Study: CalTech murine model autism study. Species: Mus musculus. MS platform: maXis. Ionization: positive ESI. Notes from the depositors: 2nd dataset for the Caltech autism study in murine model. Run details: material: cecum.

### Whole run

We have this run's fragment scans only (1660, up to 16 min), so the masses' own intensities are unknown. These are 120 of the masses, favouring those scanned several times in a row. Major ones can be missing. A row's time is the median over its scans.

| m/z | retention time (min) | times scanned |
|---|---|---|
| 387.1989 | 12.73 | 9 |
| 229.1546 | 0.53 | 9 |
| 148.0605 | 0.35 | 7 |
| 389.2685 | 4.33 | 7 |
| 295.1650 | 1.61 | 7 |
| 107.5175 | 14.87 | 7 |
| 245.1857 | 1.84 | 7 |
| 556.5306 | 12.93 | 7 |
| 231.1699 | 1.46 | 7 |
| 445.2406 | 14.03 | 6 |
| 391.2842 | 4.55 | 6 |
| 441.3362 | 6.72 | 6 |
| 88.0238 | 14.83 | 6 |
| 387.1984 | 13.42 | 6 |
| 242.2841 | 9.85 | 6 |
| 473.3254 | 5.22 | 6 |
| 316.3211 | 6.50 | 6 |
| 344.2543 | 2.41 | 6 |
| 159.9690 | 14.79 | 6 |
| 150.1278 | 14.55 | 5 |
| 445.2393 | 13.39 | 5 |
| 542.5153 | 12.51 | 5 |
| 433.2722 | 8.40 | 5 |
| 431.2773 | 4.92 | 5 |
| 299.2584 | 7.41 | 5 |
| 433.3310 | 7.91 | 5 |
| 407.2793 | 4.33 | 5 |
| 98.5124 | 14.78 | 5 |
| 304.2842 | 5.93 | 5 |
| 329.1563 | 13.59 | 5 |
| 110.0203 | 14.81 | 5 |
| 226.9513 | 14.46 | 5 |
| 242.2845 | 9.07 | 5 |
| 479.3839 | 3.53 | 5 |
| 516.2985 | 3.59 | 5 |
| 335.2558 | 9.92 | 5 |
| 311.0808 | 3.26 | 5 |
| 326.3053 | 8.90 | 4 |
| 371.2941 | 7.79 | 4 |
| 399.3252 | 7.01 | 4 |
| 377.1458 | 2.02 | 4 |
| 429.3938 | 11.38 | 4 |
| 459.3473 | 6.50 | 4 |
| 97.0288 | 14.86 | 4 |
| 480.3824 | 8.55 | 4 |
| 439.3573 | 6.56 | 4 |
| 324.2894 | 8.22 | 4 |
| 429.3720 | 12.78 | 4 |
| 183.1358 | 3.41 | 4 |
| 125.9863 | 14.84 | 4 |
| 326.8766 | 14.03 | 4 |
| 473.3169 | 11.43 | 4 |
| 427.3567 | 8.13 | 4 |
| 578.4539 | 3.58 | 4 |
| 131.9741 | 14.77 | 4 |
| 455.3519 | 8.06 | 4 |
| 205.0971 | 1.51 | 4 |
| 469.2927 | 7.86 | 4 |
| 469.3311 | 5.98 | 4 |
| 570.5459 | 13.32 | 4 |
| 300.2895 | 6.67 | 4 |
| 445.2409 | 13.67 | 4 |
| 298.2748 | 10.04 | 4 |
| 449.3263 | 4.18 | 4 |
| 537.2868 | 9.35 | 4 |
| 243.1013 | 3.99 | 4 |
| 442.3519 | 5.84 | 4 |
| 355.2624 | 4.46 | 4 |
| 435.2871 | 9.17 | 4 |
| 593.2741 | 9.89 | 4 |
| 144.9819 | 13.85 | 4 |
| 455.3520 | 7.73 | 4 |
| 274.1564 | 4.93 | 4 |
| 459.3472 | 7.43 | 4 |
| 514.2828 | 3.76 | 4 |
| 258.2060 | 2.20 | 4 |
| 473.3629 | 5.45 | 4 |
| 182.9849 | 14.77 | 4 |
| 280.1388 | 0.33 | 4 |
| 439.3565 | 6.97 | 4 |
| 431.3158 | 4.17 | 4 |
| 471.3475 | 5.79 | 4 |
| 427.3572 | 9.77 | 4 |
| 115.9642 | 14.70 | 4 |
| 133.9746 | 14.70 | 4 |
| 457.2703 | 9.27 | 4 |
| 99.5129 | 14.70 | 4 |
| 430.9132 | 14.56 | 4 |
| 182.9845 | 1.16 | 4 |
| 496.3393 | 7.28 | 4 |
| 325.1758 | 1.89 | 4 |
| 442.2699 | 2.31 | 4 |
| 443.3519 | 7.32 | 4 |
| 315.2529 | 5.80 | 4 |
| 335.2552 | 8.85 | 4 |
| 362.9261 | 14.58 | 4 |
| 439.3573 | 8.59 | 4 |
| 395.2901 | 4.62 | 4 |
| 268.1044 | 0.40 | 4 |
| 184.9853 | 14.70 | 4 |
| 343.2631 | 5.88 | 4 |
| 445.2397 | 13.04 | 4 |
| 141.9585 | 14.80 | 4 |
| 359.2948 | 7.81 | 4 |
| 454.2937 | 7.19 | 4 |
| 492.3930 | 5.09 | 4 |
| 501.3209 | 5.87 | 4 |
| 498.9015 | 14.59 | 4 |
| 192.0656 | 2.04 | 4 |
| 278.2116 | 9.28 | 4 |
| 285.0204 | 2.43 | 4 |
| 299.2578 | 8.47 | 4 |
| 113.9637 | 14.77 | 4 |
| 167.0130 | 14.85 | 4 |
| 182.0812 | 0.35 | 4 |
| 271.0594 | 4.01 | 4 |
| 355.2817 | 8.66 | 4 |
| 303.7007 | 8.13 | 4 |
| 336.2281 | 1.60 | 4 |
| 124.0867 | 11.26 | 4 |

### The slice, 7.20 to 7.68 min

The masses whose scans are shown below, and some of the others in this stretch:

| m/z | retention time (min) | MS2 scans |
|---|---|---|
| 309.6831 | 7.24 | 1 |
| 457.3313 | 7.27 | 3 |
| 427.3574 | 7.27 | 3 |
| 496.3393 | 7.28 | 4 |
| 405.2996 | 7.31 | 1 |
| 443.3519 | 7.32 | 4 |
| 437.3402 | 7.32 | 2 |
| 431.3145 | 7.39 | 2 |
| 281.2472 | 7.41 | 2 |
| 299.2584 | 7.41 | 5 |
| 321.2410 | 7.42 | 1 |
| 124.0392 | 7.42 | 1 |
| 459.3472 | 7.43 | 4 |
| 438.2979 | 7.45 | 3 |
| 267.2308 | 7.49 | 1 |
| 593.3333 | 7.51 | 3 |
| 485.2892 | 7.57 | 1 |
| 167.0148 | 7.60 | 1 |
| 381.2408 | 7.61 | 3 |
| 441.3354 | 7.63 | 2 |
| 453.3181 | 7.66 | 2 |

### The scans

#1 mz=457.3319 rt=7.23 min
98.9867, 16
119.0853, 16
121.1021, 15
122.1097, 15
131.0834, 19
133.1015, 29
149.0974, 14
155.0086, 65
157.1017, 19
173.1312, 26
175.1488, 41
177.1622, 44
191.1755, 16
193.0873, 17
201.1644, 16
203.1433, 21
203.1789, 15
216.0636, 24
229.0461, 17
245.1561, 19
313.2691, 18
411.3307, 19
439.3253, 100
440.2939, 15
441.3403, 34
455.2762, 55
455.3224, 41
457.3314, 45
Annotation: Best ion formula, uncertain: C29H45O4+.

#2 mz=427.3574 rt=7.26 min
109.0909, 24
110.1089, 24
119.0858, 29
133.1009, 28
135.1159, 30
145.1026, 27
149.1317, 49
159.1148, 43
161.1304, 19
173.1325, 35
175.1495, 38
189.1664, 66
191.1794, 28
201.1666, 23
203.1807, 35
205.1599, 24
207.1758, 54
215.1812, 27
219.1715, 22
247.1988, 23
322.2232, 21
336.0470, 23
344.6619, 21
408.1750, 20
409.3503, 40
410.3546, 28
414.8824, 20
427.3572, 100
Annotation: The ion is C29H47O2+. This scan alone may not settle the call.

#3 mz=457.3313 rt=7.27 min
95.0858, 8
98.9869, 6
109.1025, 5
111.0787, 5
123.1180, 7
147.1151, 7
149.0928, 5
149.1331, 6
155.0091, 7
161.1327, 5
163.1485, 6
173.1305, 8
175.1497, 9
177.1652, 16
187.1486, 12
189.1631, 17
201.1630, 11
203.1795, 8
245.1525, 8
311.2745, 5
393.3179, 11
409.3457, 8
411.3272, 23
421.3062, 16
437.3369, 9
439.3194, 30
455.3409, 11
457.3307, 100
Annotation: Ion C29H45O4+, likely [M+H]+ of C29H44O4; structure open. (p = 0.76).
Annotated peaks: 95.0858 C7H11+; 149.1331 C11H17+; 161.1327 C12H17+; 163.1485 C12H19+; 187.1486 C14H19+; 189.1631 C14H21+; 201.1630 C15H21+; 203.1795 C15H23+; 245.1525 C16H21O2+; 311.2745 C23H35+; 411.3272 C28H43O2+ (CH2O2 lost); 421.3062 C29H41O2+ (2 H2O lost); 439.3194 C29H43O3+ (H2O lost); 457.3307 C29H45O4+ precursor

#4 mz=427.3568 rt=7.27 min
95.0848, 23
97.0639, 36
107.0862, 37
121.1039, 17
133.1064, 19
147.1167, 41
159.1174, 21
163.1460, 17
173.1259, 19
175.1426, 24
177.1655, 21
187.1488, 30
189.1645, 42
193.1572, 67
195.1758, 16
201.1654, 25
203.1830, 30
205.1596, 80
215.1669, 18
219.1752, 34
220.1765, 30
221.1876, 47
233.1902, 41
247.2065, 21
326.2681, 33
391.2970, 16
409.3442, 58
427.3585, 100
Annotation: The ion is C29H47O2+. (p = 0.96).
Annotated peaks: 95.0848 C7H11+; 97.0639 C6H9O+; 107.0862 C8H11+; 147.1167 C11H15+; 159.1174 C12H15+; 187.1488 C14H19+; 189.1645 C14H21+; 193.1572 C13H21O+; 205.1596 C14H21O+; 219.1752 C15H23O+; 233.1902 C16H25O+; 247.2065 C17H27O+; 409.3442 C29H45O+ (H2O lost); 427.3585 C29H47O2+ precursor

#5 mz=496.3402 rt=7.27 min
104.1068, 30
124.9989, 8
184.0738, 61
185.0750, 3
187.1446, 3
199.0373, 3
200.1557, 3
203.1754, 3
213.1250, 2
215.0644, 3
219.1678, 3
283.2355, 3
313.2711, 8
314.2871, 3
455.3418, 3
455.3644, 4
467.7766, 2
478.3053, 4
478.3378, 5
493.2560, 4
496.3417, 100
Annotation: lysophosphatidylcholine; LPC 16:0; C24H50NO7P; [M+H]+.
Annotated peaks: 104.1068 C5H14NO+; 124.9989 C2H6O4P+; 184.0738 C5H15NO4P+; 213.1250 C8H22O4P+; 313.2711 C19H37O3+; 496.3417 C24H51NO7P+ precursor

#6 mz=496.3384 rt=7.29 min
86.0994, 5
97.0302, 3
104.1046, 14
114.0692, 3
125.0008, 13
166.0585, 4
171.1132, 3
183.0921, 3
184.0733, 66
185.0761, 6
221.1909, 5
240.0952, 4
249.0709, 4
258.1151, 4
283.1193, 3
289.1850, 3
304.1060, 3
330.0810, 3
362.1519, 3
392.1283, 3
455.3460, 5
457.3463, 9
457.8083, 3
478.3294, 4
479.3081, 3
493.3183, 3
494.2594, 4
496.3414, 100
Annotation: The ion is C24H51NO7P+. (p = 1.00). Likely class: Glycerophospholipids.
Annotated peaks: 125.0008 C2H6O4P+; 184.0733 C5H15NO4P+; 221.1909 C15H25O+; 478.3294 C24H49NO6P+ (H2O lost); 496.3414 C24H51NO7P+ precursor

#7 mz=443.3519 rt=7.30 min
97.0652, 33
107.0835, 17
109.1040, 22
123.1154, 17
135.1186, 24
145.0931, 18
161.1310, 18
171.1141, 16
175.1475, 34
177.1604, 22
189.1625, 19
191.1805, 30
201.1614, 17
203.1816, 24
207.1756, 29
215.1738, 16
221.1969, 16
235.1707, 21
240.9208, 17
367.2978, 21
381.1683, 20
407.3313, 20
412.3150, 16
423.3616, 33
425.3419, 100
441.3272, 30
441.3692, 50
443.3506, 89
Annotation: The ion is C29H47O3+. Some main peaks are unassigned, so the spectrum may be mixed.

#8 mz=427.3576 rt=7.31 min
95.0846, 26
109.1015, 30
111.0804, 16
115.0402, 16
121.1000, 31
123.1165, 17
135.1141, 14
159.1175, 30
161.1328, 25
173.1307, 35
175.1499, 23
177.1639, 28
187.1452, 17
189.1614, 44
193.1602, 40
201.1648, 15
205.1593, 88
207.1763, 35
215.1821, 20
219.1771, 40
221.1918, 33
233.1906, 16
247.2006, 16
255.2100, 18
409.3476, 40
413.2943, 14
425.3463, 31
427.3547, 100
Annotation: Ion C29H47O2+, likely [M+H]+ of C29H46O2; structure open.

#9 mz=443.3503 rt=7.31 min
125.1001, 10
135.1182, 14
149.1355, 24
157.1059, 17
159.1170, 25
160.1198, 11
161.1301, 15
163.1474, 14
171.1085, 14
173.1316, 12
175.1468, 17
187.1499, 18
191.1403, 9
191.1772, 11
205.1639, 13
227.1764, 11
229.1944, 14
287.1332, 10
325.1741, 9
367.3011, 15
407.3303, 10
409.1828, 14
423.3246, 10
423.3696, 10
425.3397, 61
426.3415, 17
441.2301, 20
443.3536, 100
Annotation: The ion is C29H47O3+.

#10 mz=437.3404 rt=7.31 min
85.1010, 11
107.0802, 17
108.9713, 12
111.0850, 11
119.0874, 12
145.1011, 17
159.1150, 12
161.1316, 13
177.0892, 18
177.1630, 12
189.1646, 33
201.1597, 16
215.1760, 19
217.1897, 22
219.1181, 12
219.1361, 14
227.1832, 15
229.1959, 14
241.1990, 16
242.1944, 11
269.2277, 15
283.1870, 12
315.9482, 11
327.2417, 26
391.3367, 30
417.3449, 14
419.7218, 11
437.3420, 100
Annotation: Best ion formula, uncertain: C30H45O2+.

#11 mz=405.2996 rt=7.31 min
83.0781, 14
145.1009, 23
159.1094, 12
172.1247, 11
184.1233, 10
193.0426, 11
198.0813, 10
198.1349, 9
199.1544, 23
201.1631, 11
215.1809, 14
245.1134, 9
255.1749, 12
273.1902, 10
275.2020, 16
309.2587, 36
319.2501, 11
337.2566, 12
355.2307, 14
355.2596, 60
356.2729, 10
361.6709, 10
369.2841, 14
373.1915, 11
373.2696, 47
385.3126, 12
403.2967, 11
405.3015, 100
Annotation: Ion C25H41O4+, likely [M+H]+ of C25H40O4; structure open.

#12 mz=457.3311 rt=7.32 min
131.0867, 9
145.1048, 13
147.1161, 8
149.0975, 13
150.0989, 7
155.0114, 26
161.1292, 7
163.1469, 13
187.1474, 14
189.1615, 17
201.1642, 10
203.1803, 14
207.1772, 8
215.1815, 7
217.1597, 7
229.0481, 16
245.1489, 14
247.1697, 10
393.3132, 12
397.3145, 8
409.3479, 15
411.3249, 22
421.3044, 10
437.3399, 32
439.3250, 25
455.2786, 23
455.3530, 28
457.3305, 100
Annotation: Best ion formula, uncertain: C29H45O4+. This scan alone may not settle the call.

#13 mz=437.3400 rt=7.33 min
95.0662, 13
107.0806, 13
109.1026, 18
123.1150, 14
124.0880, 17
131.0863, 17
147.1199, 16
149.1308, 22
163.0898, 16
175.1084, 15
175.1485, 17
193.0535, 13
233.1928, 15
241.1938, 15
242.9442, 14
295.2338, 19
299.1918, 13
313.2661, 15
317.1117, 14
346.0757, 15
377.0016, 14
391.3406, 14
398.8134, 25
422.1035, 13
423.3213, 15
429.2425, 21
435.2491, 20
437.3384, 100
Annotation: Best ion formula, uncertain: C30H45O2+. Some main peaks are unassigned, so the spectrum may be mixed.

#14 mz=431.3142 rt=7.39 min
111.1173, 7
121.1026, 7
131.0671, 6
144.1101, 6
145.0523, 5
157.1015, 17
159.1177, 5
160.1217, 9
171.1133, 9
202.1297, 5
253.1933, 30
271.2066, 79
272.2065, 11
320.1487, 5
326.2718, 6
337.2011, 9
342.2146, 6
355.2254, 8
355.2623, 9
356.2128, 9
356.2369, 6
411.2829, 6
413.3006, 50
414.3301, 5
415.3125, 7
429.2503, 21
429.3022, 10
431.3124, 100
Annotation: The ion is C27H43O4+. (p = 0.96).
Annotated peaks: 111.1173 C8H15+; 157.1015 C12H13+; 159.1177 C12H15+; 253.1933 C19H25+; 271.2066 C19H27O+; 355.2623 C24H35O2+ (C3H8O2 lost); 431.3124 C27H43O4+ precursor

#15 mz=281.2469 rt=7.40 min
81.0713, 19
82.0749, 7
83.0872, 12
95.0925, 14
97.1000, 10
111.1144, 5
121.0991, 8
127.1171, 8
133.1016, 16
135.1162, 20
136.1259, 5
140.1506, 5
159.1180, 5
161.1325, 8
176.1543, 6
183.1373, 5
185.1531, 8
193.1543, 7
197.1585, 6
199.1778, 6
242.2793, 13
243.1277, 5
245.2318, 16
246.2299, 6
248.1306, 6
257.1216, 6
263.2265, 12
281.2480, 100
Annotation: The ion is C18H33O2+.

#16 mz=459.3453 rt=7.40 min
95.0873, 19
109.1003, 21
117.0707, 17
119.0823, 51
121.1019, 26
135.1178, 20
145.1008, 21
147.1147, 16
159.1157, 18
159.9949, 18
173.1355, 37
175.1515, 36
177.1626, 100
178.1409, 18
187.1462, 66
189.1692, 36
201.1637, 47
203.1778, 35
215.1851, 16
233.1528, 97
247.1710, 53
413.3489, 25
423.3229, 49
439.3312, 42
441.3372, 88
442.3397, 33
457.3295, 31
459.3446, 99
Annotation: Ion C29H47O4+, likely [M+H]+ of C29H46O4; structure open. (p = 0.78).
Annotated peaks: 109.1003 C8H13+; 117.0707 C9H9+; 121.1019 C9H13+; 135.1178 C10H15+; 145.1008 C11H13+; 159.1157 C12H15+; 177.1626 C13H21+; 187.1462 C14H19+; 201.1637 C15H21+; 203.1778 C15H23+; 233.1528 C15H21O2+; 423.3229 C29H43O2+ (2 H2O lost); 441.3372 C29H45O3+ (H2O lost); 459.3446 C29H47O4+ precursor

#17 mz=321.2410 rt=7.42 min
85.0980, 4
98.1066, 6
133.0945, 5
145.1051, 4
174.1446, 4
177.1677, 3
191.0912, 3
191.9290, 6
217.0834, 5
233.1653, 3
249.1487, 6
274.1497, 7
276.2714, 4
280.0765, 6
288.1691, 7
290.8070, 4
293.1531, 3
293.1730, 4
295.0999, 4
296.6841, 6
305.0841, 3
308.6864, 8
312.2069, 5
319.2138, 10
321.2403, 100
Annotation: Best ion formula, uncertain: C18H34NaO3+. This scan alone may not settle the call.

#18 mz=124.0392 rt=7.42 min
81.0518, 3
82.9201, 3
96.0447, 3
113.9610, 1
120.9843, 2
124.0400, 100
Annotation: Ion C6H6NO2+, likely [M+H]+ of C6H5NO2; structure open.

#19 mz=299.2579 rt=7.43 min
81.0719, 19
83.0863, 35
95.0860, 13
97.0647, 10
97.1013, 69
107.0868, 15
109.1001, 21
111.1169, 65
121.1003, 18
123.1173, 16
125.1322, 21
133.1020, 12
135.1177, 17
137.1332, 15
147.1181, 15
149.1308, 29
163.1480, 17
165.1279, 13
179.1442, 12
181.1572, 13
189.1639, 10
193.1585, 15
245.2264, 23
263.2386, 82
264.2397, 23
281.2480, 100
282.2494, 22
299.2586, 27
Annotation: The ion is C18H35O3+. (p = 1.00).
Annotated peaks: 83.0863 C6H11+; 95.0860 C7H11+; 97.0647 C6H9O+; 97.1013 C7H13+; 109.1001 C8H13+; 111.1169 C8H15+; 121.1003 C9H13+; 123.1173 C9H15+; 125.1322 C9H17+; 133.1020 C10H13+; 135.1177 C10H15+; 137.1332 C10H17+; 149.1308 C11H17+; 163.1480 C12H19+; 181.1572 C12H21O+; 245.2264 C18H29+ (3 H2O lost); 263.2386 C18H31O+ (2 H2O lost); 281.2480 C18H33O2+ (H2O lost); 299.2586 C18H35O3+ precursor

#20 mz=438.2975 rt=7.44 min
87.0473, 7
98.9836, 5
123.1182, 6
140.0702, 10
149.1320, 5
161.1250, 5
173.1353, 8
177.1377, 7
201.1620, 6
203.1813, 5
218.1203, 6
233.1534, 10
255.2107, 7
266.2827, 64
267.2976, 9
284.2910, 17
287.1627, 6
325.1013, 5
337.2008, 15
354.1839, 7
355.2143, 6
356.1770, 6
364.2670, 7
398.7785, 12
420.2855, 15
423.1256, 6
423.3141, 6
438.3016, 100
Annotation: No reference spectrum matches. No formula scored well. Neutral losses: H2O to 420.2855. By mass alone: 149.1320 C11H17+.

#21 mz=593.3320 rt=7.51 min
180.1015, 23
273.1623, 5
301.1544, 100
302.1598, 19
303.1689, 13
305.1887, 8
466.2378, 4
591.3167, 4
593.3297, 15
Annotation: Ion C33H45N4O6+, likely [M+H]+ of C33H44N4O6; structure open. (p = 0.93).
Structure candidates for C33H44N4O6 [M+H]+, most likely first: Urobilinogen, CCC1=C(C)C(Cc2[nH]c(Cc3[nH]c(CC4NC(=O)C(C)=C4CC)c(C)c3CCC(=O)O)c(CCC(=O)O)c2C)NC1=O 0.45; not listed 0.55
Annotated peaks: 180.1015 C10H14NO2+; 273.1623 C21H21+; 301.1544 C17H21N2O3+; 303.1689 C17H23N2O3+; 305.1887 C22H25O+; 466.2378 C31H32NO3+; 593.3297 C33H45N4O6+ precursor

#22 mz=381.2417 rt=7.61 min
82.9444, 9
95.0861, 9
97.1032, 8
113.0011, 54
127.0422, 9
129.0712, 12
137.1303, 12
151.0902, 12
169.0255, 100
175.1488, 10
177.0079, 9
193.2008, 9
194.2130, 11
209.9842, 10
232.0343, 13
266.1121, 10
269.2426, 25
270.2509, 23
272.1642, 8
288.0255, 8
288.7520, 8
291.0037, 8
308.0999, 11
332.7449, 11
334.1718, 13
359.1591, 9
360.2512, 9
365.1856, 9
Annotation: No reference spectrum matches. No formula scored well. By mass alone: 95.0861 C7H11+.

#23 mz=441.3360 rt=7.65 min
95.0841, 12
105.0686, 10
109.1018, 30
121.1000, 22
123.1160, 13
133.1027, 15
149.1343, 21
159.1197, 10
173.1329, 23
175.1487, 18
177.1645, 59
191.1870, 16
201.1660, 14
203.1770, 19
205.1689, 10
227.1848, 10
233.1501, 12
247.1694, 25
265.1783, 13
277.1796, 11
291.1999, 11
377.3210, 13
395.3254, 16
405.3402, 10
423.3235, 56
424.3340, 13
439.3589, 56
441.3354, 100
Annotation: The ion is C29H45O3+. (p = 0.98).
Annotated peaks: 95.0841 C7H11+; 105.0686 C8H9+; 109.1018 C8H13+; 121.1000 C9H13+; 123.1160 C9H15+; 173.1329 C13H17+; 175.1487 C13H19+; 177.1645 C13H21+; 247.1694 C16H23O2+; 265.1783 C16H25O3+; 277.1796 C17H25O3+; 377.3210 C28H41+ (CH2O2 + H2O lost); 423.3235 C29H43O2+ (H2O lost); 441.3354 C29H45O3+ precursor

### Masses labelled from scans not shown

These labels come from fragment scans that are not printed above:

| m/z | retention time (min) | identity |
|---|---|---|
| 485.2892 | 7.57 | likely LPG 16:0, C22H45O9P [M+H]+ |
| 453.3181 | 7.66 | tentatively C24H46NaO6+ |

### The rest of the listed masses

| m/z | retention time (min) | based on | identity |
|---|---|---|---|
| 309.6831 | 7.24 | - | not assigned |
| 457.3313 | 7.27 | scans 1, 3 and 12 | probably C29H44O4 [M+H]+ |
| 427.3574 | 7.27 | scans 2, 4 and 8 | probably C29H46O2 [M+H]+ |
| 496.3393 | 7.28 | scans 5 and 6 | LPC 16:0, C24H50NO7P [M+H]+ |
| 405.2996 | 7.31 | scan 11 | probably C25H40O4 [M+H]+ |
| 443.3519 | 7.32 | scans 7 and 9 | probably C29H47O3+ (the spectrum may be mixed) |
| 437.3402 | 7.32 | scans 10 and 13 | tentatively C30H45O2+ |
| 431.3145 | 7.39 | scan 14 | C27H43O4+ |
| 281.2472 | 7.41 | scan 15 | probably C18H33O2+ |
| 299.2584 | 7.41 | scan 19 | C18H35O3+ |
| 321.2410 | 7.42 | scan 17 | tentatively C18H34NaO3+ |
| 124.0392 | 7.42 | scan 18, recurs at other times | probably C6H5NO2 [M+H]+ (perhaps background, or a peak's tail) |
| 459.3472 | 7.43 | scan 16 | probably C29H46O4 [M+H]+ |
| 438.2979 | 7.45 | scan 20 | not assigned |
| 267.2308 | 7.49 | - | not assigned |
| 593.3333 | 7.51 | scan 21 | probably C33H44N4O6 [M+H]+ |
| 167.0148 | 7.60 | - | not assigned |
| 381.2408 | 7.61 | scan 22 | not assigned |
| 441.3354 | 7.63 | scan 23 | C29H45O3+ |